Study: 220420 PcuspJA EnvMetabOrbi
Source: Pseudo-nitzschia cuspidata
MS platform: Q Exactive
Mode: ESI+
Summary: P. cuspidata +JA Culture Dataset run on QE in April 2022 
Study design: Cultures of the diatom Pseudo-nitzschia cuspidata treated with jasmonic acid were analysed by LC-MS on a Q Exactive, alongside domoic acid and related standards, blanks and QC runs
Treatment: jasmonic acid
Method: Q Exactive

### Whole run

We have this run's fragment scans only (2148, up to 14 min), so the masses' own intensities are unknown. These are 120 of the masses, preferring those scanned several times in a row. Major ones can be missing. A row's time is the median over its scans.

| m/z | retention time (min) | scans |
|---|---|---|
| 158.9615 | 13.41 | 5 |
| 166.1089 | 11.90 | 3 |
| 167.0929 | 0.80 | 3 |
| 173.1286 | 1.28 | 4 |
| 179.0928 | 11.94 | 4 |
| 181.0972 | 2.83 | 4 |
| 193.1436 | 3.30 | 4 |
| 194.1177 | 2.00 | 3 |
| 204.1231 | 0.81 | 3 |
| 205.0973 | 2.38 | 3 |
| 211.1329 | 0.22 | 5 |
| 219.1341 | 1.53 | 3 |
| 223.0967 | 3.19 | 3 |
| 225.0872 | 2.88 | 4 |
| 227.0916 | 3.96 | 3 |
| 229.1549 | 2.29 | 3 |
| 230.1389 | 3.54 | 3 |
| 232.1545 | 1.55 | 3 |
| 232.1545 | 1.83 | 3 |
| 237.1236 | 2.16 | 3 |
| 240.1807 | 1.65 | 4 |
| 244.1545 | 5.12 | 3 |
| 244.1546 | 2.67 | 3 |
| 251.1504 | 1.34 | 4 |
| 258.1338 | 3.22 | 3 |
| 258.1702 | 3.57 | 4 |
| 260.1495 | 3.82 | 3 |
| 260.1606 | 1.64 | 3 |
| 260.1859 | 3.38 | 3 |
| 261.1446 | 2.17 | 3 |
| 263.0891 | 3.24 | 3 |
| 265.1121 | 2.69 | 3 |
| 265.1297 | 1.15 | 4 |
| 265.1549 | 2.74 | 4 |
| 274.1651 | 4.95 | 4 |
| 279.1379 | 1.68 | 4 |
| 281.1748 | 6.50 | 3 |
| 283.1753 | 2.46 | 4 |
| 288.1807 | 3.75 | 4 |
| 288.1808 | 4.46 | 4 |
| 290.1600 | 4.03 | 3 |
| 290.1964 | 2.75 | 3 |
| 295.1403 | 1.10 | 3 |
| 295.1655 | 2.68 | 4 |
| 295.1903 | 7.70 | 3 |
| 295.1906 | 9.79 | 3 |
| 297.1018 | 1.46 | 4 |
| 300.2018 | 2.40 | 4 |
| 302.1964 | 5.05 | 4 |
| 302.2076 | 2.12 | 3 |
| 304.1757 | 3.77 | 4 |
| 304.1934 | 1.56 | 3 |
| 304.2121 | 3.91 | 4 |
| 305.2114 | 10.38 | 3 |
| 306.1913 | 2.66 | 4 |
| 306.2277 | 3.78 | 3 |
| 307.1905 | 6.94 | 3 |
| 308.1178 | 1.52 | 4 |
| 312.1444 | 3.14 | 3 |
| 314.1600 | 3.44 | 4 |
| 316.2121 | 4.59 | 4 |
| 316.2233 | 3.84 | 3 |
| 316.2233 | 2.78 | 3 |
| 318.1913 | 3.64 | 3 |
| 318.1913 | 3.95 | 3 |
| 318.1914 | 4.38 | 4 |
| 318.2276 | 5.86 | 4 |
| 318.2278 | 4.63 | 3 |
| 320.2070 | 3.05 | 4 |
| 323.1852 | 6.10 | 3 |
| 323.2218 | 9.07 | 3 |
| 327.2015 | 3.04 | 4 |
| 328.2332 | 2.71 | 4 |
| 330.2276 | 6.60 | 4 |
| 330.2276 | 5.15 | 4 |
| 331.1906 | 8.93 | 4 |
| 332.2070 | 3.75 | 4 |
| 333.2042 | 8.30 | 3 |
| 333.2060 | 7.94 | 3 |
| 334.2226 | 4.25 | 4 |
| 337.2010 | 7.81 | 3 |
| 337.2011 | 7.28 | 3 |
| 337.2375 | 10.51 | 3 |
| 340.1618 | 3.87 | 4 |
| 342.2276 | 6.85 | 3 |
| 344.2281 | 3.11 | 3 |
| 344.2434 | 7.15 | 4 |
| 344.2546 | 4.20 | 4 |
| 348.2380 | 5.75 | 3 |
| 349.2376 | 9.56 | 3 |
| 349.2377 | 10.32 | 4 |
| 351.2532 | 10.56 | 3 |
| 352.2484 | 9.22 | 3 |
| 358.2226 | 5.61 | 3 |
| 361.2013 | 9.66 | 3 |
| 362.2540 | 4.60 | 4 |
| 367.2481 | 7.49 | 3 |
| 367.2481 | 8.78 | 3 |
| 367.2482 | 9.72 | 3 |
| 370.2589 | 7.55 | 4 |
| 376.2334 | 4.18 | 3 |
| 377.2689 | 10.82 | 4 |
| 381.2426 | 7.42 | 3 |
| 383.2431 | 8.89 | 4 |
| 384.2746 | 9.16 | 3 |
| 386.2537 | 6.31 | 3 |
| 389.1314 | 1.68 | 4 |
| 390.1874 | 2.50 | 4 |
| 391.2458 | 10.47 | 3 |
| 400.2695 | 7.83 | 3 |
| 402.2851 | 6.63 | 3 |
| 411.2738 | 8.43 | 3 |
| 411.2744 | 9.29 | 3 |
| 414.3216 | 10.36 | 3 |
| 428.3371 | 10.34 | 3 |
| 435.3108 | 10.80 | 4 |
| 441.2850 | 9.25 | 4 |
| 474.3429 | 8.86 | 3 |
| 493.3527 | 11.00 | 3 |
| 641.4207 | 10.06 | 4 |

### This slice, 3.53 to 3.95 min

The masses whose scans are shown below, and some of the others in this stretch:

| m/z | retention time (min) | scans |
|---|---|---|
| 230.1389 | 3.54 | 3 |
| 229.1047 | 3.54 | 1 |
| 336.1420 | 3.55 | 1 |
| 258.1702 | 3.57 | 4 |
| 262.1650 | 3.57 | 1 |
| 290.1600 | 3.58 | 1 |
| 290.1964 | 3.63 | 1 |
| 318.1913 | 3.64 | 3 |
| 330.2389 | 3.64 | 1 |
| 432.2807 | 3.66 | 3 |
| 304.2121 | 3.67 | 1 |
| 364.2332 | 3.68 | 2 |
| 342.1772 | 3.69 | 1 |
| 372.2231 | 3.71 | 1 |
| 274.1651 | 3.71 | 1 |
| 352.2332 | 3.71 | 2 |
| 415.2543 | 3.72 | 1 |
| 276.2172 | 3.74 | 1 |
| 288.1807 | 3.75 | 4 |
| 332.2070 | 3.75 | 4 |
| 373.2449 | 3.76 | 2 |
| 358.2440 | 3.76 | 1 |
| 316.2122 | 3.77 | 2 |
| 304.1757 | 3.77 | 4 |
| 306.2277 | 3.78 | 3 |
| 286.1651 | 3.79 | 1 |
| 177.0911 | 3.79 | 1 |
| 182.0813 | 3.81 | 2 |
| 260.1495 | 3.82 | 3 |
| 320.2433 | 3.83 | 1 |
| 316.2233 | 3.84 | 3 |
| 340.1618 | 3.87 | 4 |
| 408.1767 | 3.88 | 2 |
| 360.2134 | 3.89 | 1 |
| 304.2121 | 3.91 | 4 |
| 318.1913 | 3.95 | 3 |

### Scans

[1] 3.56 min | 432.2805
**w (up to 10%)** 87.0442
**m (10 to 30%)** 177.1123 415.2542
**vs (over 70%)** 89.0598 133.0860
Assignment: Likely Nonaethylene glycol, OCCOCCOCCOCCOCCOCCOCCOCCOCCO (C18H38O10, [M+NH4]+). Confidence 0.88. Likely class: Organooxygen compounds.
Candidates for C18H38O10 [M+NH4]+, with the chance of each:
- Nonaethylene glycol, OCCOCCOCCOCCOCCOCCOCCOCCOCCO: 88%
- not listed: 12%
Peak assignments:
- 87.0442 C4H7O2+
- 89.0598 C4H9O2+ (*CCOCCO)
- 177.1123 C8H17O4+ (*CCOCCOCCOCCO)
- 415.2542 C18H39O10+

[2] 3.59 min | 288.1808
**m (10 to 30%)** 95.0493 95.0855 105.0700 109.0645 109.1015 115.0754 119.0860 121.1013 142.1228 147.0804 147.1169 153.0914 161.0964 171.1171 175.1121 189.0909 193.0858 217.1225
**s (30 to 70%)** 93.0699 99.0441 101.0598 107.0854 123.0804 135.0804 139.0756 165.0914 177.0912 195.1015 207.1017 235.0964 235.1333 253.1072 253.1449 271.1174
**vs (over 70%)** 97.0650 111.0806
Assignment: Composition C14H26NO5+; not identified further. Confidence 1.00.
Peak assignments:
- 93.0699 C7H9+
- 95.0493 C6H7O+
- 95.0855 C7H11+
- 97.0650 C6H9O+
- 99.0441 C5H7O2+
- 101.0598 C5H9O2+
- 105.0700 C8H9+
- 107.0854 C8H11+
- 109.0645 C7H9O+
- 109.1015 C8H13+
- 111.0806 C7H11O+
- 115.0754 C6H11O2+
- 119.0860 C9H11+
- 135.0804 C9H11O+
- 139.0756 C8H11O2+
- 147.0804 C10H11O+
- 147.1169 C11H15+
- 153.0914 C9H13O2+
- 161.0964 C11H13O+
- 171.1171 C13H15+
- 175.1121 C12H15O+
- 177.0912 C11H13O2+
- 189.0909 C12H13O2+
- 193.0858 C11H13O3+
- 195.1015 C11H15O3+
- 207.1017 C12H15O3+
- 217.1225 C14H17O2+
- 235.1333 C14H19O3+

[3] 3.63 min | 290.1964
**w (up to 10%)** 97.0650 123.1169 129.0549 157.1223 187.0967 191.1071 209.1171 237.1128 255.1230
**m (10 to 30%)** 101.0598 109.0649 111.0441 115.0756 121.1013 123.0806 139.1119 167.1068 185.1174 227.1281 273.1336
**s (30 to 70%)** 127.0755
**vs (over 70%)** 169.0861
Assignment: Tentative composition C14H28NO5+. Confidence 0.55.
Peak assignments:
- 97.0650 C6H9O+
- 101.0598 C5H9O2+
- 109.0649 C7H9O+
- 111.0441 C6H7O2+
- 115.0756 C6H11O2+
- 123.1169 C9H15+
- 127.0755 C7H11O2+
- 129.0549 C6H9O3+
- 139.1119 C9H15O+
- 157.1223 C9H17O2+
- 185.1174 C10H17O3+
- 187.0967 C9H15O4+
- 191.1071 C12H15O2+
- 209.1171 C12H17O3+
- 227.1281 C12H19O4+

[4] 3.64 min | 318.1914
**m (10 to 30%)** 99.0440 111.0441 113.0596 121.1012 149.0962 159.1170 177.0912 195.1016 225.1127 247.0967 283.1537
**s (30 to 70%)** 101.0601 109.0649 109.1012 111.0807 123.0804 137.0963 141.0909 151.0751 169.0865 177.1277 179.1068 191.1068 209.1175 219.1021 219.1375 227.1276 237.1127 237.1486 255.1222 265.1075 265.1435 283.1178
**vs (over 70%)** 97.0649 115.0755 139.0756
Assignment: Tentative composition C15H28NO6+. Confidence 0.60.
Peak assignments:
- 97.0649 C6H9O+
- 99.0440 C5H7O2+
- 101.0601 C5H9O2+
- 109.0649 C7H9O+
- 109.1012 C8H13+
- 111.0441 C6H7O2+
- 111.0807 C7H11O+
- 113.0596 C6H9O2+
- 115.0755 C6H11O2+
- 139.0756 C8H11O2+
- 141.0909 C8H13O2+
- 149.0962 C10H13O+
- 151.0751 C9H11O2+
- 159.1170 C12H15+
- 169.0865 C9H13O3+
- 177.1277 C12H17O+
- 191.1068 C12H15O2+
- 209.1175 C12H17O3+
- 219.1021 C13H15O3+
- 219.1375 C14H19O2+
- 225.1127 C12H17O4+
- 227.1276 C12H19O4+
- 237.1127 C13H17O4+
- 237.1486 C14H21O3+
- 255.1222 C13H19O5+
- 265.1435 C15H21O4+
- 283.1537 C15H23O5+

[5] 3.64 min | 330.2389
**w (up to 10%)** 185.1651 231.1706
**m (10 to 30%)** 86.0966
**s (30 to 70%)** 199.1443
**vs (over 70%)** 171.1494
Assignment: C16H32N3O4+; most likely C16H31N3O4 as [M+H]+. No structure assigned. Confidence 0.99.
Candidates for C16H31N3O4 [M+H]+, with the chance of each:
- Val-Val-Ile, CCC(C)C(NC(=O)C(NC(=O)C(N)C(C)C)C(C)C)C(=O)O: 25%
- Val-Val-Leu, CC(C)CC(NC(=O)C(NC(=O)C(N)C(C)C)C(C)C)C(=O)O: 16%
- not listed: 59%
Peak assignments:
- 86.0966 C5H12N+
- 171.1494 C9H19N2O+
- 185.1651 C10H21N2O+
- 199.1443 C10H19N2O2+
- 231.1706 C11H23N2O3+

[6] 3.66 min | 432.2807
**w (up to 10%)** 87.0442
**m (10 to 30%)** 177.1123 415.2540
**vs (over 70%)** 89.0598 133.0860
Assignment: Likely Nonaethylene glycol, OCCOCCOCCOCCOCCOCCOCCOCCOCCO (C18H38O10, [M+NH4]+). Confidence 0.88. Likely class: Organooxygen compounds.
Candidates for C18H38O10 [M+NH4]+, with the chance of each:
- Nonaethylene glycol, OCCOCCOCCOCCOCCOCCOCCOCCOCCO: 88%
- not listed: 12%
Peak assignments:
- 87.0442 C4H7O2+
- 89.0598 C4H9O2+ (*CCOCCO)
- 177.1123 C8H17O4+ (*CCOCCOCCOCCO)
- 415.2540 C18H39O10+

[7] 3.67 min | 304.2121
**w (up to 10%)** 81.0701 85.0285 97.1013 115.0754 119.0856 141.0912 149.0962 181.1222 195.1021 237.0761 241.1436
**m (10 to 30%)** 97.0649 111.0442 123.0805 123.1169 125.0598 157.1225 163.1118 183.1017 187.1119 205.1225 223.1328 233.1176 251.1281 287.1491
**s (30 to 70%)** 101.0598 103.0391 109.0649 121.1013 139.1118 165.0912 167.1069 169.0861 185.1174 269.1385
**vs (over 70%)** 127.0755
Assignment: C15H30NO5+; most likely C15H26O5 as [M+NH4]+. No structure assigned. Confidence 0.77.
Peak assignments:
- 81.0701 C6H9+
- 85.0285 C4H5O2+
- 97.0649 C6H9O+
- 97.1013 C7H13+
- 101.0598 C5H9O2+
- 103.0391 C4H7O3+
- 109.0649 C7H9O+
- 111.0442 C6H7O2+
- 115.0754 C6H11O2+
- 119.0856 C9H11+
- 123.1169 C9H15+
- 125.0598 C7H9O2+
- 127.0755 C7H11O2+
- 139.1118 C9H15O+
- 141.0912 C8H13O2+
- 149.0962 C10H13O+
- 157.1225 C9H17O2+
- 163.1118 C11H15O+
- 165.0912 C10H13O2+
- 167.1069 C10H15O2+
- 185.1174 C10H17O3+
- 187.1119 C13H15O+
- 205.1225 C13H17O2+
- 223.1328 C13H19O3+
- 241.1436 C13H21O4+

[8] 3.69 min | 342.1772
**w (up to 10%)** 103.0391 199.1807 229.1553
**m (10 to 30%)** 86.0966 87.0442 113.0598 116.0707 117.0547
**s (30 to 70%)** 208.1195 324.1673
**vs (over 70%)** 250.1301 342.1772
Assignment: Tentative composition C14H24N5O5+. Confidence 0.55.
Peak assignments:
- 86.0966 C5H12N+
- 87.0442 C4H7O2+
- 103.0391 C4H7O3+
- 113.0598 C6H9O2+
- 116.0707 C5H10NO2+
- 117.0547 C5H9O3+
- 199.1807 C11H23N2O+
- 208.1195 C9H14N5O+
- 229.1553 C11H21N2O3+
- 250.1301 C11H16N5O2+
- 324.1673 C14H22N5O4+
- 342.1772 C14H24N5O5+ (precursor)

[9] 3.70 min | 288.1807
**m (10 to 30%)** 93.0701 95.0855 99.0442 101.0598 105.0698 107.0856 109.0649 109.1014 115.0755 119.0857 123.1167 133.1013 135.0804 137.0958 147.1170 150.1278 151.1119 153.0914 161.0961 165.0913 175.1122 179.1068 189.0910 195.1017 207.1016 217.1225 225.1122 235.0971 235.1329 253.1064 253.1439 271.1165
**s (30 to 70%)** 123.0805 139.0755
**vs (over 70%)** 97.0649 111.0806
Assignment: Precursor loses H2O + NH3 to 253.1439. Tentative formulas, best first: C14H26NO5+, score 0.79. If C14H26NO5+: assigned ions: 253.1439 C14H21O4+, 235.1329 C14H19O3+, 225.1122 C12H17O4+, 217.1225 C14H17O2+, 207.1016 C12H15O3+, 195.1017 C11H15O3+, 189.0910 C12H13O2+, 179.1068 C11H15O2+, 175.1122 C12H15O+, 161.0961 C11H13O+, 153.0914 C9H13O2+, 151.1119 C10H15O+, 150.1278 C10H16N+, 147.1170 C11H15+, 139.0755 C8H11O2+, 135.0804 C9H11O+, 123.1167 C9H15+, 119.0857 C9H11+, 115.0755 C6H11O2+, 111.0806 C7H11O+, 109.1014 C8H13+, 109.0649 C7H9O+, 107.0856 C8H11+, 105.0698 C8H9+, 101.0598 C5H9O2+, 99.0442 C5H7O2+, 97.0649 C6H9O+, 95.0855 C7H11+, 93.0701 C7H9+.

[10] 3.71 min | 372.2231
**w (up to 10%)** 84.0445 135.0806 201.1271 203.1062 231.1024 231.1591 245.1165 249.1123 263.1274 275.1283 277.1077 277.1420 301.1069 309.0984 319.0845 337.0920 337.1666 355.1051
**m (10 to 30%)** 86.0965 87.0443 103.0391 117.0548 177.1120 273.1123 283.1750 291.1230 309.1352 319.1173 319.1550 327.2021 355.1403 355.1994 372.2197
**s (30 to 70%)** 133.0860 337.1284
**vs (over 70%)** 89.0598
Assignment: Tentatively COC(=O)COCCOCCOCCOCCOCCOCCO or a related isomer (C15H30O9, [M+NH4]+). Confidence 0.51. Likely class: Carboxylic acids and derivatives.
Candidates for C15H30O9 [M+NH4]+, with the chance of each:
- COC(=O)COCCOCCOCCOCCOCCOCCO: 16%
- O=C(O)CCOCCOCCOCCOCCOCCOCCO: 4%
- not listed: 80%
Peak assignments:
- 87.0443 C4H7O2+
- 89.0598 C4H9O2+
- 103.0391 C4H7O3+
- 117.0548 C5H9O3+
- 135.0806 C9H11O+
- 177.1120 C8H17O4+
- 201.1271 C14H17O+
- 203.1062 C13H15O2+
- 231.1591 C12H23O4+
- 283.1750 C12H27O7+
- 327.2021 C14H31O8+
- 372.2197 C15H34NO9+ (precursor)

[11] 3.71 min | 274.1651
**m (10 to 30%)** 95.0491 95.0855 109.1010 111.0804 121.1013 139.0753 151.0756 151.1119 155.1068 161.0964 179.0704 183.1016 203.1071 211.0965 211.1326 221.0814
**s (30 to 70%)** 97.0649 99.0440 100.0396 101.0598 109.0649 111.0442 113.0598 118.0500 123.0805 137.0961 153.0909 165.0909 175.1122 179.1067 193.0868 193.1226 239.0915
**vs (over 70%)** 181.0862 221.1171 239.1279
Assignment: Composition C13H24NO5+; not identified further. Confidence 1.00.
Peak assignments:
- 95.0491 C6H7O+
- 95.0855 C7H11+
- 97.0649 C6H9O+
- 99.0440 C5H7O2+
- 101.0598 C5H9O2+
- 109.0649 C7H9O+
- 109.1010 C8H13+
- 111.0442 C6H7O2+
- 111.0804 C7H11O+
- 113.0598 C6H9O2+
- 139.0753 C8H11O2+
- 151.1119 C10H15O+
- 153.0909 C9H13O2+
- 155.1068 C9H15O2+
- 161.0964 C11H13O+
- 165.0909 C10H13O2+
- 175.1122 C12H15O+
- 179.0704 C10H11O3+
- 179.1067 C11H15O2+
- 181.0862 C10H13O3+
- 183.1016 C10H15O3+
- 193.0868 C11H13O3+
- 193.1226 C12H17O2+
- 203.1071 C13H15O2+
- 211.0965 C11H15O4+
- 211.1326 C12H19O3+
- 221.1171 C13H17O3+
- 239.1279 C13H19O4+

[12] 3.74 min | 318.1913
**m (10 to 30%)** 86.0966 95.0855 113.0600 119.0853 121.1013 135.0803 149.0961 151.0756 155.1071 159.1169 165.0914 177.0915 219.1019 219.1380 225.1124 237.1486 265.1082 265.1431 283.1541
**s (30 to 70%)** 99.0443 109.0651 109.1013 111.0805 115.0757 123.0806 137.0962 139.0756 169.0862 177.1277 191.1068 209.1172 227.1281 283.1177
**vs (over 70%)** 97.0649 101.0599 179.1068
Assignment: Composition C15H28NO6+; not identified further. Confidence 0.94.
Peak assignments:
- 95.0855 C7H11+
- 97.0649 C6H9O+
- 99.0443 C5H7O2+
- 101.0599 C5H9O2+
- 109.0651 C7H9O+
- 109.1013 C8H13+
- 111.0805 C7H11O+
- 113.0600 C6H9O2+
- 115.0757 C6H11O2+
- 119.0853 C9H11+
- 135.0803 C9H11O+
- 139.0756 C8H11O2+
- 149.0961 C10H13O+
- 151.0756 C9H11O2+
- 155.1071 C9H15O2+
- 159.1169 C12H15+
- 165.0914 C10H13O2+
- 169.0862 C9H13O3+
- 177.1277 C12H17O+
- 191.1068 C12H15O2+
- 209.1172 C12H17O3+
- 219.1019 C13H15O3+
- 219.1380 C14H19O2+
- 225.1124 C12H17O4+
- 227.1281 C12H19O4+
- 237.1486 C14H21O3+
- 265.1431 C15H21O4+
- 283.1541 C15H23O5+

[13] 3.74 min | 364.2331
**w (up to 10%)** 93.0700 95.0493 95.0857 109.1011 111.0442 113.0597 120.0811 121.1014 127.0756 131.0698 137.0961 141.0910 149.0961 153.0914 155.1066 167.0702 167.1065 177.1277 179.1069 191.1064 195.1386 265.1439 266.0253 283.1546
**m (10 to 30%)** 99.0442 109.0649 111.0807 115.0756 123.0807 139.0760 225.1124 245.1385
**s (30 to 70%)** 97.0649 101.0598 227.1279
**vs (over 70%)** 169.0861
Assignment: C17H34NO7+; most likely C17H30O7 as [M+NH4]+. No structure assigned. Confidence 0.89.
Peak assignments:
- 93.0700 C7H9+
- 95.0493 C6H7O+
- 95.0857 C7H11+
- 97.0649 C6H9O+
- 99.0442 C5H7O2+
- 101.0598 C5H9O2+
- 109.0649 C7H9O+
- 109.1011 C8H13+
- 111.0442 C6H7O2+
- 111.0807 C7H11O+
- 113.0597 C6H9O2+
- 115.0756 C6H11O2+
- 127.0756 C7H11O2+
- 131.0698 C6H11O3+
- 139.0760 C8H11O2+
- 141.0910 C8H13O2+
- 149.0961 C10H13O+
- 153.0914 C9H13O2+
- 155.1066 C9H15O2+
- 167.0702 C9H11O3+
- 167.1065 C10H15O2+
- 169.0861 C9H13O3+
- 177.1277 C12H17O+
- 179.1069 C11H15O2+
- 191.1064 C12H15O2+
- 195.1386 C12H19O2+
- 245.1385 C12H21O5+
- 265.1439 C15H21O4+
- 283.1546 C15H23O5+

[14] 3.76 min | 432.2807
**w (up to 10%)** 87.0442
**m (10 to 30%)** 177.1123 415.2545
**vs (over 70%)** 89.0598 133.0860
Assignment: Likely Nonaethylene glycol, OCCOCCOCCOCCOCCOCCOCCOCCOCCO (C18H38O10, [M+NH4]+). Confidence 0.87. Likely class: Organooxygen compounds.
Candidates for C18H38O10 [M+NH4]+, with the chance of each:
- Nonaethylene glycol, OCCOCCOCCOCCOCCOCCOCCOCCOCCO: 87%
- not listed: 13%
Peak assignments:
- 87.0442 C4H7O2+
- 89.0598 C4H9O2+ (*CCOCCO)
- 177.1123 C8H17O4+ (*CCOCCOCCOCCO)
- 415.2545 C18H39O10+

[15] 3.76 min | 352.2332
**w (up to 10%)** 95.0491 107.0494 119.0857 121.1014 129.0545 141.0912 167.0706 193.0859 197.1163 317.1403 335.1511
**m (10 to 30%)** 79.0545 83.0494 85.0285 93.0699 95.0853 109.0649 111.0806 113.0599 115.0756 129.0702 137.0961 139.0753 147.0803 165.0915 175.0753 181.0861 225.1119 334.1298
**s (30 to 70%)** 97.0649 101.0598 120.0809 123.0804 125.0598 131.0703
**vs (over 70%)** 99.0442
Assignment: Tentative formulas, best first: C16H34NO7+, score 0.85. Top candidate: [M+NH4]+ of C16H30O7. If C16H34NO7+: assigned ions: 193.0859 C11H13O3+, 181.0861 C10H13O3+, 175.0753 C11H11O2+, 167.0706 C9H11O3+, 165.0915 C10H13O2+, 147.0803 C10H11O+, 141.0912 C8H13O2+, 139.0753 C8H11O2+, 131.0703 C6H11O3+, 129.0702 C10H9+, 129.0545 C6H9O3+, 125.0598 C7H9O2+, 119.0857 C9H11+, 115.0756 C6H11O2+, 113.0599 C6H9O2+, 111.0806 C7H11O+, 109.0649 C7H9O+, 107.0494 C7H7O+, 101.0598 C5H9O2+, 99.0442 C5H7O2+, 97.0649 C6H9O+, 95.0853 C7H11+, 95.0491 C6H7O+, 93.0699 C7H9+, 85.0285 C4H5O2+, 83.0494 C5H7O+, 79.0545 C6H7+.

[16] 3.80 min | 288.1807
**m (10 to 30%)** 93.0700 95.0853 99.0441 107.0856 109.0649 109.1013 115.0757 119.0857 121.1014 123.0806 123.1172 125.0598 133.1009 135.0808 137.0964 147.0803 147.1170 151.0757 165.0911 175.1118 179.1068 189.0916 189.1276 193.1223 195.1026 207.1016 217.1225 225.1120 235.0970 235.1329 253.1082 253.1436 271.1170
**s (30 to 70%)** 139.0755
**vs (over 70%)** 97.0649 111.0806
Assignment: C14H26NO5+; most likely C14H22O5 as [M+NH4]+. No structure assigned. Confidence 0.99.
Peak assignments:
- 93.0700 C7H9+
- 95.0853 C7H11+
- 97.0649 C6H9O+
- 99.0441 C5H7O2+
- 107.0856 C8H11+
- 109.0649 C7H9O+
- 109.1013 C8H13+
- 111.0806 C7H11O+
- 115.0757 C6H11O2+
- 119.0857 C9H11+
- 123.1172 C9H15+
- 125.0598 C7H9O2+
- 135.0808 C9H11O+
- 139.0755 C8H11O2+
- 147.0803 C10H11O+
- 147.1170 C11H15+
- 151.0757 C9H11O2+
- 175.1118 C12H15O+
- 179.1068 C11H15O2+
- 189.0916 C12H13O2+
- 189.1276 C13H17O+
- 193.1223 C12H17O2+
- 195.1026 C11H15O3+
- 207.1016 C12H15O3+
- 217.1225 C14H17O2+
- 225.1120 C12H17O4+
- 235.1329 C14H19O3+
- 253.1436 C14H21O4+

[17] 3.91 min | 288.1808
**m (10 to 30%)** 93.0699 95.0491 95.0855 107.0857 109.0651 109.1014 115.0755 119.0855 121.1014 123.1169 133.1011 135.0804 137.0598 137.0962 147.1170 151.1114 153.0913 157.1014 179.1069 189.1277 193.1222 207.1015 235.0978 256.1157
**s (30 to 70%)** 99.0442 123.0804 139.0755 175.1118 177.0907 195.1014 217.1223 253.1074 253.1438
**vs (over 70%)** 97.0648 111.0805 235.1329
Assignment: C14H26NO5+; most likely C14H22O5 as [M+NH4]+. No structure assigned. Confidence 0.99.
Peak assignments:
- 93.0699 C7H9+
- 95.0491 C6H7O+
- 95.0855 C7H11+
- 97.0648 C6H9O+
- 99.0442 C5H7O2+
- 107.0857 C8H11+
- 109.0651 C7H9O+
- 109.1014 C8H13+
- 111.0805 C7H11O+
- 115.0755 C6H11O2+
- 119.0855 C9H11+
- 123.1169 C9H15+
- 135.0804 C9H11O+
- 137.0598 C8H9O2+
- 139.0755 C8H11O2+
- 147.1170 C11H15+
- 151.1114 C10H15O+
- 153.0913 C9H13O2+
- 157.1014 C12H13+
- 175.1118 C12H15O+
- 177.0907 C11H13O2+
- 179.1069 C11H15O2+
- 189.1277 C13H17O+
- 193.1222 C12H17O2+
- 195.1014 C11H15O3+
- 207.1015 C12H15O3+
- 217.1223 C14H17O2+
- 235.1329 C14H19O3+
- 253.1438 C14H21O4+

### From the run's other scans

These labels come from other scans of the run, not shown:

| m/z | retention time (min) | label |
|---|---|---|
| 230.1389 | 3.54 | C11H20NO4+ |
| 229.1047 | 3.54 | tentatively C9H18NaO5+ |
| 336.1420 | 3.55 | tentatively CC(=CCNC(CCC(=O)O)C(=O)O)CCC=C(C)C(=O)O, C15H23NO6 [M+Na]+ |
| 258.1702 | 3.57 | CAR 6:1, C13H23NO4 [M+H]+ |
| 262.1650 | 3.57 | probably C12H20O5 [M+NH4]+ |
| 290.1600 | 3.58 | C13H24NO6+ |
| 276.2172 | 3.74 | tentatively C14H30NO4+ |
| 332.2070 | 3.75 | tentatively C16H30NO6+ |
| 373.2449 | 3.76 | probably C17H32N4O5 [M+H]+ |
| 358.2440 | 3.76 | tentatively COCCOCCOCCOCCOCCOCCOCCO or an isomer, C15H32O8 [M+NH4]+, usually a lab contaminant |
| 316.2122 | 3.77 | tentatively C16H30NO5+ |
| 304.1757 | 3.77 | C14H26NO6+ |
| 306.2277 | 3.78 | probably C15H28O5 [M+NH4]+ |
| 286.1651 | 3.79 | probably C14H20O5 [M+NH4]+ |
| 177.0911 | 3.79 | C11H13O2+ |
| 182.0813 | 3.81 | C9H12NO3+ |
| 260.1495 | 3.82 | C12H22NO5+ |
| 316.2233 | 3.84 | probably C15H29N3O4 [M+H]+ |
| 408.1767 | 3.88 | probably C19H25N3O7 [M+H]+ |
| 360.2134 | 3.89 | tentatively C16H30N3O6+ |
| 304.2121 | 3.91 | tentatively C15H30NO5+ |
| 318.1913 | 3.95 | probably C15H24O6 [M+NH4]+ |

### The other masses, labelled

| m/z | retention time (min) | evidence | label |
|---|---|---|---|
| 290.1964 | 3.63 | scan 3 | tentatively C14H28NO5+ |
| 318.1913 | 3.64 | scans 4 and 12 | tentatively C15H28NO6+ |
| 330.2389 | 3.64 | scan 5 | probably C16H31N3O4 [M+H]+ |
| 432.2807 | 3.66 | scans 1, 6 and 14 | likely Nonaethylene glycol, C18H38O10 [M+NH4]+, usually a lab contaminant |
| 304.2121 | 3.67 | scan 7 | probably C15H26O5 [M+NH4]+ |
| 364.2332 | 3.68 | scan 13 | probably C17H30O7 [M+NH4]+ |
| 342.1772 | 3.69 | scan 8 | tentatively C14H24N5O5+ |
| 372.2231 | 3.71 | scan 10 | tentatively COC(=O)COCCOCCOCCOCCOCCOCCO or an isomer, C15H30O9 [M+NH4]+, usually a lab contaminant |
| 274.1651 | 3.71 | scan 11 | C13H24NO5+ |
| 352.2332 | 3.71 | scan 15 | unlabelled |
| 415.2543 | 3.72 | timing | probably [M+H]+ of the molecule that gives 432.2807 (likely Nonaethylene glycol), usually a lab contaminant |
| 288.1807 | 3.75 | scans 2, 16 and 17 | probably C14H22O5 [M+NH4]+ |
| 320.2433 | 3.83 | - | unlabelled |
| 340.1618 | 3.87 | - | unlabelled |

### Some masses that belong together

- At 3.66 min, 2 masses probably come from one molecule, likely Nonaethylene glycol (C18H38O10), usually a lab contaminant: 432.2807 [M+NH4]+ and 415.2543 [M+H]+.